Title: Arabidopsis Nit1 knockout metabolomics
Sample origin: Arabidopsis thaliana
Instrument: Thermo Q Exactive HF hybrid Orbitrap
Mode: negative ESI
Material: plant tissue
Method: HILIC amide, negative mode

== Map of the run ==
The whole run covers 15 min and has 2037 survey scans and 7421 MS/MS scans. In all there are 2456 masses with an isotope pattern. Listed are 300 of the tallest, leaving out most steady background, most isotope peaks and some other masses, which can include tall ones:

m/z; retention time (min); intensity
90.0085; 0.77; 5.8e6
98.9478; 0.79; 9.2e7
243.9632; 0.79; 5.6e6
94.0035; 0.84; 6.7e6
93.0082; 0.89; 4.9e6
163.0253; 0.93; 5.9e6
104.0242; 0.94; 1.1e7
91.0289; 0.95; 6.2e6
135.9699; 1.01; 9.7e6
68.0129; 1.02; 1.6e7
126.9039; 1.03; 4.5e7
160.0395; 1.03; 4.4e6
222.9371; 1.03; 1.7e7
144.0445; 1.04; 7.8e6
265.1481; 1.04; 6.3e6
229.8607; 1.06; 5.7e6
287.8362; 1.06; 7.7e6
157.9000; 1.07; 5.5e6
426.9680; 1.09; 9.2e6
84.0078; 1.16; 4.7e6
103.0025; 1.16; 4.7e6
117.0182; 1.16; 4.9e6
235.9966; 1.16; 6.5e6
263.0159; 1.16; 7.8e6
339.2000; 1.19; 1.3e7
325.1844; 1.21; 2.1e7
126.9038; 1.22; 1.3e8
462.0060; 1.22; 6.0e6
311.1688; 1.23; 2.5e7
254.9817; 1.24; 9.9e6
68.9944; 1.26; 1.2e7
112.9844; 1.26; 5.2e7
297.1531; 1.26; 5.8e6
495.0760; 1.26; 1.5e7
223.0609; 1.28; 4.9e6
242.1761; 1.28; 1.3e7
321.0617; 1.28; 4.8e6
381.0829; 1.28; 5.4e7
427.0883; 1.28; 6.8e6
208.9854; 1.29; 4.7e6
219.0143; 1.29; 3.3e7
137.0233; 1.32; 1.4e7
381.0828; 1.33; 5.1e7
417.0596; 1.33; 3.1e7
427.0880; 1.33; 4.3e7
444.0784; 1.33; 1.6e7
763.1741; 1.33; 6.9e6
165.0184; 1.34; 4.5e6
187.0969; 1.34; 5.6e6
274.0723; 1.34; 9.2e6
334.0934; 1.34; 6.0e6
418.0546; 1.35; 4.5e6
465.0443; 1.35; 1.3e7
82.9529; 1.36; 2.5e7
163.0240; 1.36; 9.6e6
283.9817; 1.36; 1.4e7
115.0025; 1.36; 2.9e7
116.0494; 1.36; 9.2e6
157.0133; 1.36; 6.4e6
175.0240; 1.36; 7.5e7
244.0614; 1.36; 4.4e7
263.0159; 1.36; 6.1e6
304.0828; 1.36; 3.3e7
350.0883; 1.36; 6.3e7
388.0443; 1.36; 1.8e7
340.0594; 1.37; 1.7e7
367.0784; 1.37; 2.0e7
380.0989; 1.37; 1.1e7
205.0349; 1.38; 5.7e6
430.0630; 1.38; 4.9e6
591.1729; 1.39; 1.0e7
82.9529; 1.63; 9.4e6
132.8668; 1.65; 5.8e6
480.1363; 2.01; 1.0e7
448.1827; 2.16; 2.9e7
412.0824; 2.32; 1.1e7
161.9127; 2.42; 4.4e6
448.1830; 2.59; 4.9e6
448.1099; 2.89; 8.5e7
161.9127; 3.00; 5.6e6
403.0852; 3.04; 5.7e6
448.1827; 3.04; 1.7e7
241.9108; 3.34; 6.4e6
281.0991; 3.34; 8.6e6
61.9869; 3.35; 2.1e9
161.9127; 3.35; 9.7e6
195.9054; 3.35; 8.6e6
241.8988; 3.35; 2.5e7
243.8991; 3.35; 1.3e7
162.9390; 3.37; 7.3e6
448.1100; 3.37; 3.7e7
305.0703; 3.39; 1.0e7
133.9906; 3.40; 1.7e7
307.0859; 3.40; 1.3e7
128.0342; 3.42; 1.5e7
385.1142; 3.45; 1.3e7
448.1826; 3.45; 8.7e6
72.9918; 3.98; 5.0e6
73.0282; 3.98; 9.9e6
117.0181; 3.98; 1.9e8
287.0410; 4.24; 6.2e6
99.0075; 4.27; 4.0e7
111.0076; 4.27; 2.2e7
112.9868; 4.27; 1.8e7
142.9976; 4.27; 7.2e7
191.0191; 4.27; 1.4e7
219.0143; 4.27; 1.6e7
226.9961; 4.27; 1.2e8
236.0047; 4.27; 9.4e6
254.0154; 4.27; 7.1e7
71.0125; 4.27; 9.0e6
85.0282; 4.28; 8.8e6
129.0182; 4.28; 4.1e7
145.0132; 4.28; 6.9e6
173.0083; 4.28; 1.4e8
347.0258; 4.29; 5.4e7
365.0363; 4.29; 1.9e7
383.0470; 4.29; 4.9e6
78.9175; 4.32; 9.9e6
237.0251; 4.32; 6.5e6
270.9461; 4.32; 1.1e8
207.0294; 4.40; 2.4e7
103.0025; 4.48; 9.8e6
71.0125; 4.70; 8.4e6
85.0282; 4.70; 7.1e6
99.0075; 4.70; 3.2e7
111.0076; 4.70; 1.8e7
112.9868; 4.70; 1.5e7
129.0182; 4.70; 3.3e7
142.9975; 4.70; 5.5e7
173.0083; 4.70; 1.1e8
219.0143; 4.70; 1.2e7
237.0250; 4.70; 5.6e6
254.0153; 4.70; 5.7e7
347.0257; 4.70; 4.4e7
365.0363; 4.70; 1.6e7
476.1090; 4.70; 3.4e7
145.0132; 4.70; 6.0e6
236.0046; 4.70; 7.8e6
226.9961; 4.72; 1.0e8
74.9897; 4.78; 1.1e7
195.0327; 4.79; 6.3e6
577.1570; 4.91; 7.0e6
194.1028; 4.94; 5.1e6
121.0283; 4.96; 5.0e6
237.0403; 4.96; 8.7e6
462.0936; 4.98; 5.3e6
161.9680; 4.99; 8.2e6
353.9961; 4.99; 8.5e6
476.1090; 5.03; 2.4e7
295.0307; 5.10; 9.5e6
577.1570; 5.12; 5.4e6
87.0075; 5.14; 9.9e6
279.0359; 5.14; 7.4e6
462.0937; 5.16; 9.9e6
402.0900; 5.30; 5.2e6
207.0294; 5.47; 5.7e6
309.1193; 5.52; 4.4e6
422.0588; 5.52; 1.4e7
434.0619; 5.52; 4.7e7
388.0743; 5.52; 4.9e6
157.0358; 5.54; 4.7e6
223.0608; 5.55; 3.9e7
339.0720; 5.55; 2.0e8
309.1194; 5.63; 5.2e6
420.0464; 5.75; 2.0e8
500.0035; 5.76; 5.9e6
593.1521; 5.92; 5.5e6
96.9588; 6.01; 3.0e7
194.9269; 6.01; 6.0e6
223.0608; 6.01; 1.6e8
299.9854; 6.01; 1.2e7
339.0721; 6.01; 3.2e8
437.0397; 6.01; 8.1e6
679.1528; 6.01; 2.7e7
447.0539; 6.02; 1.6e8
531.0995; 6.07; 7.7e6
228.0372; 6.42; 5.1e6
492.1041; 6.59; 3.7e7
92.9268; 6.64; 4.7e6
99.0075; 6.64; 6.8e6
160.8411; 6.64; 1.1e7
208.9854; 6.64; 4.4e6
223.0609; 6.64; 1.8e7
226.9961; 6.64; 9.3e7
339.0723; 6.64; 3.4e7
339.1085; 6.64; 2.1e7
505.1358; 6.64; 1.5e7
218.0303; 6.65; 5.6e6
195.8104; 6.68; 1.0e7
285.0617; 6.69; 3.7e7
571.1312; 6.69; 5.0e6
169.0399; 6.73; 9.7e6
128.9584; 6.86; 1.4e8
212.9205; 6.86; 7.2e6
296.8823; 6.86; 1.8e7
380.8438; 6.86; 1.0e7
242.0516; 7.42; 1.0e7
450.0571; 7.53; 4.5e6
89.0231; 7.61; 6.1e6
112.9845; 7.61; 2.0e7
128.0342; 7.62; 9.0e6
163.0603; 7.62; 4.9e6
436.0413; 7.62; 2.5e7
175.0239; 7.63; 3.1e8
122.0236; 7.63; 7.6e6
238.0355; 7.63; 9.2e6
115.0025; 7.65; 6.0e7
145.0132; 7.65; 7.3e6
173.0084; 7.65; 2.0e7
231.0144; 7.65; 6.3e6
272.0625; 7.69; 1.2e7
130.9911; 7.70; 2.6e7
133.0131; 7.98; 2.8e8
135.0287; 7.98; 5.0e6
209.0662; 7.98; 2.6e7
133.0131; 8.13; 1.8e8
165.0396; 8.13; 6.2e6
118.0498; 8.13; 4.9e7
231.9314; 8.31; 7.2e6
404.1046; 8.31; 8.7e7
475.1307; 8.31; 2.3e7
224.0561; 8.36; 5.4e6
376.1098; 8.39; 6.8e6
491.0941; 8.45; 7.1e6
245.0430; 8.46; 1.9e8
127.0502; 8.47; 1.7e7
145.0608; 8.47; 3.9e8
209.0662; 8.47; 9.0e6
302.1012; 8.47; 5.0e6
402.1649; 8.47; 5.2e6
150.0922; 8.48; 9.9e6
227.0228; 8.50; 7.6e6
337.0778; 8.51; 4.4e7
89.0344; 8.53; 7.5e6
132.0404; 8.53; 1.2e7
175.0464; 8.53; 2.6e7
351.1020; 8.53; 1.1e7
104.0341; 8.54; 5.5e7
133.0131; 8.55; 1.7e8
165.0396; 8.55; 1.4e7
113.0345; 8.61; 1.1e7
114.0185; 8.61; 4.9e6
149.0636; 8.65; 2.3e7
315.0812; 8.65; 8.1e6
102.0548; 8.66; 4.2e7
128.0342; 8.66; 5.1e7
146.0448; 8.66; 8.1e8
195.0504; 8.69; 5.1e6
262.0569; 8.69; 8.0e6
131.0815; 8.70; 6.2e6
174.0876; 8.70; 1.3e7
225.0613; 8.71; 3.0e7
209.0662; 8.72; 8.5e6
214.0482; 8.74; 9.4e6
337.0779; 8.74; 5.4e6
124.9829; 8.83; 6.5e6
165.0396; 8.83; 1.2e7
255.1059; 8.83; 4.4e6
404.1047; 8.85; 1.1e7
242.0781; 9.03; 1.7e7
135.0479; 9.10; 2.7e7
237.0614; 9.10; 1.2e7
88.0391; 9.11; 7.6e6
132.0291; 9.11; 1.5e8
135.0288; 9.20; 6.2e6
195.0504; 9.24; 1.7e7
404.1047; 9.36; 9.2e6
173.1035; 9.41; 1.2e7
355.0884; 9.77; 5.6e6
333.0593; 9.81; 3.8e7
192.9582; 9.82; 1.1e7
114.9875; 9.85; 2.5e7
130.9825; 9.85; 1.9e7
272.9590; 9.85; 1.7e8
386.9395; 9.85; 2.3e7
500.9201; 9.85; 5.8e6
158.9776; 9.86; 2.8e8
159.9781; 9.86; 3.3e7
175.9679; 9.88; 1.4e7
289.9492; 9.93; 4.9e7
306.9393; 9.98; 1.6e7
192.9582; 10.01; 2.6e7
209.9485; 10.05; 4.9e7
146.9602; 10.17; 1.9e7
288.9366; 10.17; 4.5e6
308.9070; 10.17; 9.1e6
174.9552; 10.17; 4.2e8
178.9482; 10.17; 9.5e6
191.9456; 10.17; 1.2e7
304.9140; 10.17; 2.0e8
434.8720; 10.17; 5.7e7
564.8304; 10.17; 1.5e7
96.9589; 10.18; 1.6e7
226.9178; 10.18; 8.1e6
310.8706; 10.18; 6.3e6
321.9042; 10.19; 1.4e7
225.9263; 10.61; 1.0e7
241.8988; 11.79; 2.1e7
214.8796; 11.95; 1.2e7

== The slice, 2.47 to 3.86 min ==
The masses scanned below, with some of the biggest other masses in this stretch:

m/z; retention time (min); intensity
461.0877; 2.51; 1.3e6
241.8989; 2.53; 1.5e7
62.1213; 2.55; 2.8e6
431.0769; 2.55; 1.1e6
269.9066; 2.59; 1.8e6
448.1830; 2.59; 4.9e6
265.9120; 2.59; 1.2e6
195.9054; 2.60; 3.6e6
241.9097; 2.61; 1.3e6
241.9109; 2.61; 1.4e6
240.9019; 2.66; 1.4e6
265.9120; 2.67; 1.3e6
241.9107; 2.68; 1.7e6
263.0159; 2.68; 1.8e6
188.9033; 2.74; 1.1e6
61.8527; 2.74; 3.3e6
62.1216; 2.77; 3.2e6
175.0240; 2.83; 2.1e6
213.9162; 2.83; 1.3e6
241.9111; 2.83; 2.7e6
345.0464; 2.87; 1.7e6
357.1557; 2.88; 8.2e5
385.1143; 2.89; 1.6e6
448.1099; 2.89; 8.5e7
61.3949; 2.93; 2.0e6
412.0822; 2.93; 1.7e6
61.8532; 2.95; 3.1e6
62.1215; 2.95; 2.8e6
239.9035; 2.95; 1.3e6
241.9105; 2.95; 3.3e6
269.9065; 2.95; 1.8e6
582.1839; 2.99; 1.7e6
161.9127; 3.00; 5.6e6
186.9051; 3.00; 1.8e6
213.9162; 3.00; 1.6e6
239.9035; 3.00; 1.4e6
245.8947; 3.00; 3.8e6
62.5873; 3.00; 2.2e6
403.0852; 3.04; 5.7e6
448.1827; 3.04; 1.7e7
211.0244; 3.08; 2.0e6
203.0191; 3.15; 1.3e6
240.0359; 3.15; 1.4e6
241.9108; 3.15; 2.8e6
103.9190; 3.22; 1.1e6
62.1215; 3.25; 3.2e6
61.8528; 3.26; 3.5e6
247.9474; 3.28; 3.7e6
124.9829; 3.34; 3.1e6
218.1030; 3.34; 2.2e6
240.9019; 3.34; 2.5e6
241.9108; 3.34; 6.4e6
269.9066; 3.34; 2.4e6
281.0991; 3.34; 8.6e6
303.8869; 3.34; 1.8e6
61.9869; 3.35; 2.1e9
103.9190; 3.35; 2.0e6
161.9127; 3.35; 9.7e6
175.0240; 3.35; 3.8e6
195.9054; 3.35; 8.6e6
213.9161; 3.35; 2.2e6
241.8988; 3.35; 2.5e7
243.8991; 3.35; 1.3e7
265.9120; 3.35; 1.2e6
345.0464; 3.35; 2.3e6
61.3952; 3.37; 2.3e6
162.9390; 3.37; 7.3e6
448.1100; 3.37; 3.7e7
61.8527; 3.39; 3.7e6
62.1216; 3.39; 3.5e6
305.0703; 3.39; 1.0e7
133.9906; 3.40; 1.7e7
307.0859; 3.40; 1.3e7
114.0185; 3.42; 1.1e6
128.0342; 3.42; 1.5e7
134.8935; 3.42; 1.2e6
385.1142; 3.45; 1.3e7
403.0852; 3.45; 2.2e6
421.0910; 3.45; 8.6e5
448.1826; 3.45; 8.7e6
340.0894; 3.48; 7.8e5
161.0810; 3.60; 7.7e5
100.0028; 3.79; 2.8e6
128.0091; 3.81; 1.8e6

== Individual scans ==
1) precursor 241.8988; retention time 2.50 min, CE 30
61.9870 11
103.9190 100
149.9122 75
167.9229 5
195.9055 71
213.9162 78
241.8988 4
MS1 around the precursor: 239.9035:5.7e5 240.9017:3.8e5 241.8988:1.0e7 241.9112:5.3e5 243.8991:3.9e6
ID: Reads as inorganic or metal-containing ion.

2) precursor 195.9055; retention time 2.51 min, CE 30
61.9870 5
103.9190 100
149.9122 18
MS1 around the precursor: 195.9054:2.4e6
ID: Reads as inorganic or metal-containing ion.

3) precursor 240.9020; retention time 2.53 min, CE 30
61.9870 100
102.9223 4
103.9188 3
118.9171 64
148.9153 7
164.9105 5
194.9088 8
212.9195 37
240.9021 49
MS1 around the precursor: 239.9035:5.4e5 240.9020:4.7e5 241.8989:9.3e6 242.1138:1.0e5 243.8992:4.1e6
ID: Reads as inorganic or metal-containing ion.

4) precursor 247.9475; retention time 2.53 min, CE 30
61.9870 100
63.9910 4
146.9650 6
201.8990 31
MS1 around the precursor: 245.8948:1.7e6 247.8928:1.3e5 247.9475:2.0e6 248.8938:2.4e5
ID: Reads as inorganic or metal-containing ion.

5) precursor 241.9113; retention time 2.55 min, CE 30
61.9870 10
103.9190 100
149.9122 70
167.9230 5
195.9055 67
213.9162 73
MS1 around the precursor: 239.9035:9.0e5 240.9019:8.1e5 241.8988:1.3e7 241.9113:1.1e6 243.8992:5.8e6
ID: Reads as inorganic or metal-containing ion. The spectrum may be mixed.

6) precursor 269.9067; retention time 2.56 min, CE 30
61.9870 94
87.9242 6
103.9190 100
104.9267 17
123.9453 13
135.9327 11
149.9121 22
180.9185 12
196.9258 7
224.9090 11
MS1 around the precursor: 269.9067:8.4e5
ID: Reads as inorganic or metal-containing ion.

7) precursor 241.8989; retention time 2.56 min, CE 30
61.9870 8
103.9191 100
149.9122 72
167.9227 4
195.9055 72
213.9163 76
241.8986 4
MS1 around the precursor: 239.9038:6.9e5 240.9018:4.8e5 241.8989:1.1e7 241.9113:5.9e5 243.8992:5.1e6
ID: Reads as inorganic or metal-containing ion.

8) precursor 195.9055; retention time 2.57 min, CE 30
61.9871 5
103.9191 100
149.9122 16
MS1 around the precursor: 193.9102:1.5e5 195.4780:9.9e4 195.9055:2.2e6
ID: Reads as inorganic or metal-containing ion.

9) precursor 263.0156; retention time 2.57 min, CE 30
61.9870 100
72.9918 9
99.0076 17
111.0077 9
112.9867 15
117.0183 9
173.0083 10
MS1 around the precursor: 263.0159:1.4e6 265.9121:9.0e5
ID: Tentative composition C7H7N2O9-.
Peak formulas, by exact mass: m/z 72.9918 C2HO3-; m/z 99.0076 C4H3O3-; m/z 111.0077 C5H3O3-; m/z 112.9867 C4HO4-; m/z 117.0183 C4H5O4-; m/z 173.0083 C6H5O6- loss of CH2N2O3

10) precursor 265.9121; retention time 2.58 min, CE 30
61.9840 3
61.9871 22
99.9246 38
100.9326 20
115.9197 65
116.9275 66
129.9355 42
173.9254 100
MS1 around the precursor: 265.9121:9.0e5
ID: Reads as inorganic or metal-containing ion.

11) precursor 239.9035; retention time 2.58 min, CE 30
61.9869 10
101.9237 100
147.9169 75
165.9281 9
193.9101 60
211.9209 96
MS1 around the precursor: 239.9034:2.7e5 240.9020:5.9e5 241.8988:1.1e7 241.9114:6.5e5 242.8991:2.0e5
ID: Reads as inorganic or metal-containing ion.

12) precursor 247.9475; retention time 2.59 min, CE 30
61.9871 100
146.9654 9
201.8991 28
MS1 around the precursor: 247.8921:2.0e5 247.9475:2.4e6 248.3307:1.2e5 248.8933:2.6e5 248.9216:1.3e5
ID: Reads as inorganic or metal-containing ion.

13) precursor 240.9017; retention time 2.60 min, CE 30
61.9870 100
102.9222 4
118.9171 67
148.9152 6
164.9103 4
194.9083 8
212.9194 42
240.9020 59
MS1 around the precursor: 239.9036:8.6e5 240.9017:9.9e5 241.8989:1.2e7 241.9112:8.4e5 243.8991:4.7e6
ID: Reads as inorganic or metal-containing ion.

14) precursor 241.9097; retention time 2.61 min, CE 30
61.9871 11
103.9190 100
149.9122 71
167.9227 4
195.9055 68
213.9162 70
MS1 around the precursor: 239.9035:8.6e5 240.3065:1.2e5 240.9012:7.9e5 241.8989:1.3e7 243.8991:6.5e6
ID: Reads as inorganic or metal-containing ion. The spectrum may be mixed.

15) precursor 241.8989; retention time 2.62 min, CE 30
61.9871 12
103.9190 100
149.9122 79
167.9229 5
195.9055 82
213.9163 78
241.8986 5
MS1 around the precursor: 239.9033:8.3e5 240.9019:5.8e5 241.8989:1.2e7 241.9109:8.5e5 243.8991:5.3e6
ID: Reads as inorganic or metal-containing ion.

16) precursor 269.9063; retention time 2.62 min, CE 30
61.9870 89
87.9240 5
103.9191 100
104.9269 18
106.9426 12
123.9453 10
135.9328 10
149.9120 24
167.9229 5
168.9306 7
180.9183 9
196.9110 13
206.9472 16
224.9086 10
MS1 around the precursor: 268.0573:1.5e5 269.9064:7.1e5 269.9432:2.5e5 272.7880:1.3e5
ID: Reads as inorganic or metal-containing ion.

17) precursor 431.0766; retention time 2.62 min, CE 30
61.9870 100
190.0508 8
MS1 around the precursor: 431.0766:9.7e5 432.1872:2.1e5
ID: Formula candidates: C16H19N2O10S- 0.39. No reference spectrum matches.

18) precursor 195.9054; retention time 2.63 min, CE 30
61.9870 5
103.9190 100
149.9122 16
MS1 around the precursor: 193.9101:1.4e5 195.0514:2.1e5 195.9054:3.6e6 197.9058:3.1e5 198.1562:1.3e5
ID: Reads as inorganic or metal-containing ion.

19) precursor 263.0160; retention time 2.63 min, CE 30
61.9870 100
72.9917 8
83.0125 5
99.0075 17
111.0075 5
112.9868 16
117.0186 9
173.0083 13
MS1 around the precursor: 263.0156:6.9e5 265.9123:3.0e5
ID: Tentative composition C7H7N2O9-.
Peak formulas, by exact mass: m/z 72.9917 C2HO3-; m/z 83.0125 C4H3O2-; m/z 99.0075 C4H3O3-; m/z 111.0075 C5H3O3-; m/z 112.9868 C4HO4-; m/z 117.0186 C4H5O4-; m/z 173.0083 C6H5O6- loss of CH2N2O3

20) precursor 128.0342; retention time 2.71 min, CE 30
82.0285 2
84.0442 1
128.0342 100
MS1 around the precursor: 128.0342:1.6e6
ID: Composition C5H6NO3-; not identified further. Likely class: Carboxylic acids and derivatives.
Peak formulas, by exact mass: m/z 82.0285 C4H4NO- loss of CH2O2; m/z 84.0442 C4H6NO- loss of CO2; m/z 128.0342 C5H6NO3- (precursor)

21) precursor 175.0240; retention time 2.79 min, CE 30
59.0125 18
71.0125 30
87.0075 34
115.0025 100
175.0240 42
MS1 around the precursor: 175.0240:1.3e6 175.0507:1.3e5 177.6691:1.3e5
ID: Ascorbic acid, C6H8O6, [M-H]-, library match (level 2). SMILES O=C1OC(C(O)CO)C(O)=C1O The spectrum does not separate it from OCC(O)c1oc(O)c(O)c1O. Compound class: Organoheterocyclic compounds > Dihydrofurans.
Peak formulas, by exact mass: m/z 59.0125 C2H3O2-; m/z 71.0125 C3H3O2-; m/z 87.0075 C3H3O3- loss of C3H4O3; m/z 115.0025 C4H3O4- loss of C2H4O2; m/z 175.0240 C6H7O6- (precursor)

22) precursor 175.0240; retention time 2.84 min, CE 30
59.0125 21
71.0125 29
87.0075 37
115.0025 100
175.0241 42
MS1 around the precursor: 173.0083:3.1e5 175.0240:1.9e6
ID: Ascorbic acid, C6H8O6, [M-H]-, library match (level 2). SMILES O=C1OC(C(O)CO)C(O)=C1O Could also be OCC(O)c1oc(O)c(O)c1O. (Organoheterocyclic compounds / Dihydrofurans).
Peak formulas, by exact mass: m/z 59.0125 C2H3O2-; m/z 71.0125 C3H3O2-; m/z 87.0075 C3H3O3- loss of C3H4O3; m/z 115.0025 C4H3O4- loss of C2H4O2; m/z 175.0241 C6H7O6- (precursor)

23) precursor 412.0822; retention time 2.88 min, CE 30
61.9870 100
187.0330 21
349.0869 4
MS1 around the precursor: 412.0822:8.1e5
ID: Formula candidates: C16H18N3O8S- 0.57. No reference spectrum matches.

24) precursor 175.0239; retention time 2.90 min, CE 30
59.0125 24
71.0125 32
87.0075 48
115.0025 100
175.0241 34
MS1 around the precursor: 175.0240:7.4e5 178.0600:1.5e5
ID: [M-H]-, C6H8O6, O=C1OC(C(O)CO)C(O)=C1O, Ascorbic acid [level 2] The isomer OCC(O)c1oc(O)c(O)c1O fits about as well. Class: Organoheterocyclic compounds > Dihydrofurans.
Peak formulas, by exact mass: m/z 59.0125 C2H3O2-; m/z 71.0125 C3H3O2-; m/z 87.0075 C3H3O3- loss of C3H4O3; m/z 115.0025 C4H3O4- loss of C2H4O2; m/z 175.0241 C6H7O6- (precursor)

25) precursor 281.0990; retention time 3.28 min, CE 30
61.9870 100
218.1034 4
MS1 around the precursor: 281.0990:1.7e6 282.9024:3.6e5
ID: Composition C9H17N2O8-; not identified further.

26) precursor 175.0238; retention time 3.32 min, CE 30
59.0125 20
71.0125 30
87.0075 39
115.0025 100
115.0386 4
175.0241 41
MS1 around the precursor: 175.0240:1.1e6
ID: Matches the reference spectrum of Ascorbic acid. Formula C6H8O6, ion [M-H]-, structure C1(C(O)CO)OC(=O)C(O)=C1O. Alternative with the same formula: OCC(O)c1oc(O)c(O)c1O.
Peak formulas, by exact mass: m/z 59.0125 C2H3O2-; m/z 71.0125 C3H3O2-; m/z 87.0075 C3H3O3- loss of C3H4O3; m/z 115.0025 C4H3O4- loss of C2H4O2; m/z 175.0241 C6H7O6- (precursor)

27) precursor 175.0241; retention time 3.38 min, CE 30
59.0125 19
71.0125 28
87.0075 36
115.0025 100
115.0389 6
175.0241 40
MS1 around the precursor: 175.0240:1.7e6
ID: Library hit: Ascorbic acid; C6H8O6; [M-H]-; C(O)(CO)C1OC(=O)C(O)=C1O. The isomer OCC(O)c1oc(O)c(O)c1O fits about as well.
Peak formulas, by exact mass: m/z 59.0125 C2H3O2-; m/z 71.0125 C3H3O2-; m/z 87.0075 C3H3O3- loss of C3H4O3; m/z 115.0025 C4H3O4- loss of C2H4O2; m/z 175.0241 C6H7O6- (precursor)

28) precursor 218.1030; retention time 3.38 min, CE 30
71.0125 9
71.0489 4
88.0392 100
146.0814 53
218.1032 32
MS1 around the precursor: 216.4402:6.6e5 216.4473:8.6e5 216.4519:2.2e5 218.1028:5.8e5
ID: Level 2: pantothenic acid | C9H17NO5 | [M-H]- | CC(C)(CO)C(O)C(=O)NCCC(=O)O Isomers are not excluded. Belongs to Organic oxygen compounds > Organooxygen compounds.
Peak formulas, by exact mass: m/z 71.0125 C3H3O2-; m/z 71.0489 C4H7O- from *C(C)(C)CO; m/z 88.0392 C3H6NO2-; m/z 146.0814 C6H12NO3- from *NC(=O)C(O)C(C)(C)CO; m/z 218.1032 C9H16NO5- (precursor)

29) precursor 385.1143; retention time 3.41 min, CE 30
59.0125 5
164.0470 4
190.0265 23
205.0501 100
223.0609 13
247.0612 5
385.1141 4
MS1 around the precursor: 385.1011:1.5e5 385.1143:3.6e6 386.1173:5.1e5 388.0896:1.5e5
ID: C17H21O10-; most likely C17H22O10 as [M-H]-. No structure assigned. Likely class: Cinnamic acids and derivatives.
Peak formulas, by exact mass: m/z 59.0125 C2H3O2-; m/z 190.0265 C10H6O4-•; m/z 205.0501 C11H9O4-; m/z 385.1141 C17H21O10- (precursor)
Possible structures for C17H22O10 [M-H]- (probability): Sinapoylhexoside, COc1cc(C=CC(=O)OC2OC(CO)C(O)C(O)C2O)cc(OC)c1O, p=0.22; COc1cc(C=CC(=O)OC2C(O)OC(CO)C(O)C2O)cc(OC)c1O (in silico), p=0.12; COc1cc(C=CC(=O)OC2C(O)C(O)OC(CO)C2O)cc(OC)c1O, p=0.04; COc1cc(C=CC(=O)OCC2OC(O)C(O)C(O)C2O)cc(OC)c1O, p=0.03; none of these, p=0.59

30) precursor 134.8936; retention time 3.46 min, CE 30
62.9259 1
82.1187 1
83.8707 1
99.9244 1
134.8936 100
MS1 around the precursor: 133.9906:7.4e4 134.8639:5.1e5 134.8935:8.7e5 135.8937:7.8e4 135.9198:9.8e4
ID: Reads as inorganic or metal-containing ion.

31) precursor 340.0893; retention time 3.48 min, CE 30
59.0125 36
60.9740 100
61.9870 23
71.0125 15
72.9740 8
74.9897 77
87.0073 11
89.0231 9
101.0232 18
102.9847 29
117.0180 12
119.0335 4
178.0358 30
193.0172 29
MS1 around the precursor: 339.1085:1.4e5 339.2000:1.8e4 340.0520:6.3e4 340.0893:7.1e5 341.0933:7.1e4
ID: Mass differences fit C6H10O5 to 178.0358. Formula candidates: C12H22NO6S2- 0.74. Assuming C12H22NO6S2-: fragments: 178.0358 C6H12NOS2-, 119.0335 C4H7O4-, 117.0180 C4H5O4-, 102.9847 C3H3O2S-, 101.0232 C4H5O3-, 89.0231 C3H5O3-, 87.0073 C3H3O3-, 74.9897 C2H3OS-, 72.9740 C2HOS-, 71.0125 C3H3O2-, 60.9740 CHOS-, 59.0125 C2H3O2-. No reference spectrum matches.

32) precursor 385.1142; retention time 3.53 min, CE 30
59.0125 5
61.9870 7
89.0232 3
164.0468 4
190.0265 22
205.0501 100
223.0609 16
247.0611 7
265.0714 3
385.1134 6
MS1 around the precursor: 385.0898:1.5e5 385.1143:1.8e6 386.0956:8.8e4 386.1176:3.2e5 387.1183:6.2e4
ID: C17H21O10-; most likely C17H22O10 as [M-H]-. No structure assigned. Likely class: Cinnamic acids and derivatives.
Peak formulas, by exact mass: m/z 59.0125 C2H3O2-; m/z 190.0265 C10H6O4-•; m/z 205.0501 C11H9O4-; m/z 385.1134 C17H21O10- (precursor)
Possible structures for C17H22O10 [M-H]- (probability): Sinapoylhexoside, COc1cc(C=CC(=O)OC2OC(CO)C(O)C(O)C2O)cc(OC)c1O, p=0.22; COc1cc(C=CC(=O)OC2C(O)OC(CO)C(O)C2O)cc(OC)c1O (in silico), p=0.12; COc1cc(C=CC(=O)OC2C(O)C(O)OC(CO)C2O)cc(OC)c1O, p=0.04; COc1cc(C=CC(=O)OCC2OC(O)C(O)C(O)C2O)cc(OC)c1O, p=0.03; none of these, p=0.59

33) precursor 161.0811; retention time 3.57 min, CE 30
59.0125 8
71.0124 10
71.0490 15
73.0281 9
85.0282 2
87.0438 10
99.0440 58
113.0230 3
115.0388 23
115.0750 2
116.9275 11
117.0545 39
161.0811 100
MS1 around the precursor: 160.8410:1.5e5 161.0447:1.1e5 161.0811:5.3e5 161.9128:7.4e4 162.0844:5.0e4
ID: Composition C7H13O4-; not identified further.
Peak formulas, by exact mass: m/z 59.0125 C2H3O2-; m/z 71.0124 C3H3O2- loss of C4H10O2; m/z 71.0490 C4H7O- loss of C3H6O3; m/z 73.0281 C3H5O2- loss of C4H8O2; m/z 85.0282 C4H5O2- loss of C3H8O2; m/z 87.0438 C4H7O2- loss of C3H6O2; m/z 99.0440 C5H7O2- loss of C2H6O2; m/z 113.0230 C5H5O3-; m/z 115.0388 C5H7O3- loss of C2H6O; m/z 115.0750 C6H11O2- loss of CH2O2; m/z 117.0545 C5H9O3- loss of C2H4O; m/z 161.0811 C7H13O4- (precursor)

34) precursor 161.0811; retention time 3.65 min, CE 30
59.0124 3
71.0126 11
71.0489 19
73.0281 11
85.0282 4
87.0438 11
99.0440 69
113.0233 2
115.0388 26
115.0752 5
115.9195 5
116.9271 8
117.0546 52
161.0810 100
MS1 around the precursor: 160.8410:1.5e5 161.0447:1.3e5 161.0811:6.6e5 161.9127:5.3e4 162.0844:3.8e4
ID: Composition C7H13O4-; not identified further.
Peak formulas, by exact mass: m/z 59.0124 C2H3O2-; m/z 71.0126 C3H3O2- loss of C4H10O2; m/z 71.0489 C4H7O- loss of C3H6O3; m/z 73.0281 C3H5O2- loss of C4H8O2; m/z 85.0282 C4H5O2- loss of C3H8O2; m/z 87.0438 C4H7O2- loss of C3H6O2; m/z 99.0440 C5H7O2- loss of C2H6O2; m/z 115.0388 C5H7O3- loss of C2H6O; m/z 115.0752 C6H11O2- loss of CH2O2; m/z 117.0546 C5H9O3- loss of C2H4O; m/z 161.0810 C7H13O4- (precursor)

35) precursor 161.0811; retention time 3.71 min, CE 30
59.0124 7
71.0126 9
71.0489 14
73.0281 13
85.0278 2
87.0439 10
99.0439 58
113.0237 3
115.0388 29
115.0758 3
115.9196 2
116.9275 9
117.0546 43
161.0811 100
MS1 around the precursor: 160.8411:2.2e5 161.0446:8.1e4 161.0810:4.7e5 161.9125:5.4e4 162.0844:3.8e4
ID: Composition C7H13O4-; not identified further.
Peak formulas, by exact mass: m/z 59.0124 C2H3O2-; m/z 71.0126 C3H3O2- loss of C4H10O2; m/z 71.0489 C4H7O- loss of C3H6O3; m/z 73.0281 C3H5O2- loss of C4H8O2; m/z 87.0439 C4H7O2- loss of C3H6O2; m/z 99.0439 C5H7O2- loss of C2H6O2; m/z 113.0237 C5H5O3-; m/z 115.0388 C5H7O3- loss of C2H6O; m/z 115.0758 C6H11O2- loss of CH2O2; m/z 117.0546 C5H9O3- loss of C2H4O; m/z 161.0811 C7H13O4- (precursor)

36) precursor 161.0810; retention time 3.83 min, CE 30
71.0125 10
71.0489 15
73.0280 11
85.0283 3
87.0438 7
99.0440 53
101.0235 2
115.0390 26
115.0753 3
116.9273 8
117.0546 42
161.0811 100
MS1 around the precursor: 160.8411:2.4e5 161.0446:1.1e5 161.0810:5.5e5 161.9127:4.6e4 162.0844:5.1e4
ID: Composition C7H13O4-; not identified further.
Peak formulas, by exact mass: m/z 71.0125 C3H3O2- loss of C4H10O2; m/z 71.0489 C4H7O- loss of C3H6O3; m/z 73.0280 C3H5O2- loss of C4H8O2; m/z 85.0283 C4H5O2- loss of C3H8O2; m/z 87.0438 C4H7O2- loss of C3H6O2; m/z 99.0440 C5H7O2- loss of C2H6O2; m/z 101.0235 C4H5O3- loss of C3H8O; m/z 115.0390 C5H7O3- loss of C2H6O; m/z 115.0753 C6H11O2- loss of CH2O2; m/z 117.0546 C5H9O3- loss of C2H4O; m/z 161.0811 C7H13O4- (precursor)

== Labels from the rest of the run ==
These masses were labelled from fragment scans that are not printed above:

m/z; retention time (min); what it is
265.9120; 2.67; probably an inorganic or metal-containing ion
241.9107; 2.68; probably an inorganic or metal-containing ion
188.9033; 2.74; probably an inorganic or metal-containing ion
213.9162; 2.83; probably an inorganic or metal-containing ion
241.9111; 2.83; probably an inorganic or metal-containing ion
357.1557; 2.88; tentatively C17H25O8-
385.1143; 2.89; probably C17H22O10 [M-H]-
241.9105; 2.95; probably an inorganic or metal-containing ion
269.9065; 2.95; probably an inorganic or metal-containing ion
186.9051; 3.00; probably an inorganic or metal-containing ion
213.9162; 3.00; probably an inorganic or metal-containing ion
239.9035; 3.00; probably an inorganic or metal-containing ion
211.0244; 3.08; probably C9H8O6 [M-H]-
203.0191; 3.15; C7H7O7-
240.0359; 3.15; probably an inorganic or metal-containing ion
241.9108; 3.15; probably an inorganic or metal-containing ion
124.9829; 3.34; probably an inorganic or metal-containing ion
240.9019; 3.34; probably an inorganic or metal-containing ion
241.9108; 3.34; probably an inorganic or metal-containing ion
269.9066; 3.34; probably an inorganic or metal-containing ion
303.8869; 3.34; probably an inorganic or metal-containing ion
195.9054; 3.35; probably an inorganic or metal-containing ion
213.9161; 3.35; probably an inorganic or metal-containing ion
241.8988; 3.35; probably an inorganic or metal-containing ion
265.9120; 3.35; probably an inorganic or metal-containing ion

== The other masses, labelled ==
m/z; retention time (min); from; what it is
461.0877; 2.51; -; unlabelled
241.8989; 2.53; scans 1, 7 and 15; probably an inorganic or metal-containing ion
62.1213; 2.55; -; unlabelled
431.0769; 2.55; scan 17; unlabelled
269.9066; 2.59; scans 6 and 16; probably an inorganic or metal-containing ion
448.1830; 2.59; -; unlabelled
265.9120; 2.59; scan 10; probably an inorganic or metal-containing ion
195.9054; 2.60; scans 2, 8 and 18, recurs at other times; probably an inorganic or metal-containing ion (perhaps background, or a peak's tail)
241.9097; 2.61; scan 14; probably an inorganic or metal-containing ion
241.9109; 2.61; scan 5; probably an inorganic or metal-containing ion
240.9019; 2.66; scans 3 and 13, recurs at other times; probably an inorganic or metal-containing ion (perhaps background, or a peak's tail)
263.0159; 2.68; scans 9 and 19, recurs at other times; tentatively C7H7N2O9- (perhaps background, or a peak's tail)
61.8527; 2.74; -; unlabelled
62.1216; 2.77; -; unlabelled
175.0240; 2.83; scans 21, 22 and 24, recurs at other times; putatively Ascorbic acid or an isomer, C6H8O6 [M-H]- (perhaps background, or a peak's tail)
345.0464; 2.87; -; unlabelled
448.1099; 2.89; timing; probably [M+NO3]- of the molecule that gives 385.1143 (C17H22O10)
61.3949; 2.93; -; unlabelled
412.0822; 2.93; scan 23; unlabelled
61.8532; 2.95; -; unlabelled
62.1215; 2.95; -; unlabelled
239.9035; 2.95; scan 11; probably an inorganic or metal-containing ion
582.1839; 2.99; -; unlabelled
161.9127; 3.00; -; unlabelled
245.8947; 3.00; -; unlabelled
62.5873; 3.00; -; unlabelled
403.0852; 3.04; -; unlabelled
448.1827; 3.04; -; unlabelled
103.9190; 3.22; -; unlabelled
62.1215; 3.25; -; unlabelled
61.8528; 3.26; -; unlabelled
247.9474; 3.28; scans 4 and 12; probably an inorganic or metal-containing ion
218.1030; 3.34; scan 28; putatively pantothenic acid, C9H17NO5 [M-H]-
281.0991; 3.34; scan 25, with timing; probably [M+NO3]- of the molecule that gives 218.1030 (putatively pantothenic acid)
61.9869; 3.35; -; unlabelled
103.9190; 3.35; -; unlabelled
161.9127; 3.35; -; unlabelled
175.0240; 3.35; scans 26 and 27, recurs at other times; putatively Ascorbic acid or an isomer, C6H8O6 [M-H]- (perhaps background, or a peak's tail)
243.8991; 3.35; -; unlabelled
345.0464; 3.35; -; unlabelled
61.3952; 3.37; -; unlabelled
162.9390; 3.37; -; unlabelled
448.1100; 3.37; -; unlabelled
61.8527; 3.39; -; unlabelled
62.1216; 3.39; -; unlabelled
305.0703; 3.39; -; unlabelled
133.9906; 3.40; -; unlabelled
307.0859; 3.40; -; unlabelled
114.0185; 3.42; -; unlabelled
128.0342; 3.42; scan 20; C5H6NO3-
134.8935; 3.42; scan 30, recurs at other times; probably an inorganic or metal-containing ion (perhaps background, or a peak's tail)
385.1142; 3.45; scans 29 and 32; probably C17H22O10 [M-H]-
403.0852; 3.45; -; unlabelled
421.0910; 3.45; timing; probably [M+Cl]- of the molecule that gives 385.1142 (C17H22O10)
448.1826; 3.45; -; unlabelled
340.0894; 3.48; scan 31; unlabelled
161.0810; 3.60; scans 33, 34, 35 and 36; C7H13O4-
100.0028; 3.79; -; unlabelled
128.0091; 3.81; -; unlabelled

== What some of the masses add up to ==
- At 2.89 min, 2 masses probably come from one molecule, C17H22O10: 385.1143 [M-H]- and 448.1099 [M+NO3]-.
- At 3.34 min, 2 masses probably come from one molecule, putatively pantothenic acid (C9H17NO5): 218.1030 [M-H]- and 281.0991 [M+NO3]-.
- At 3.45 min, 2 masses probably come from one molecule, C17H22O10: 385.1142 [M-H]- and 421.0910 [M+Cl]-.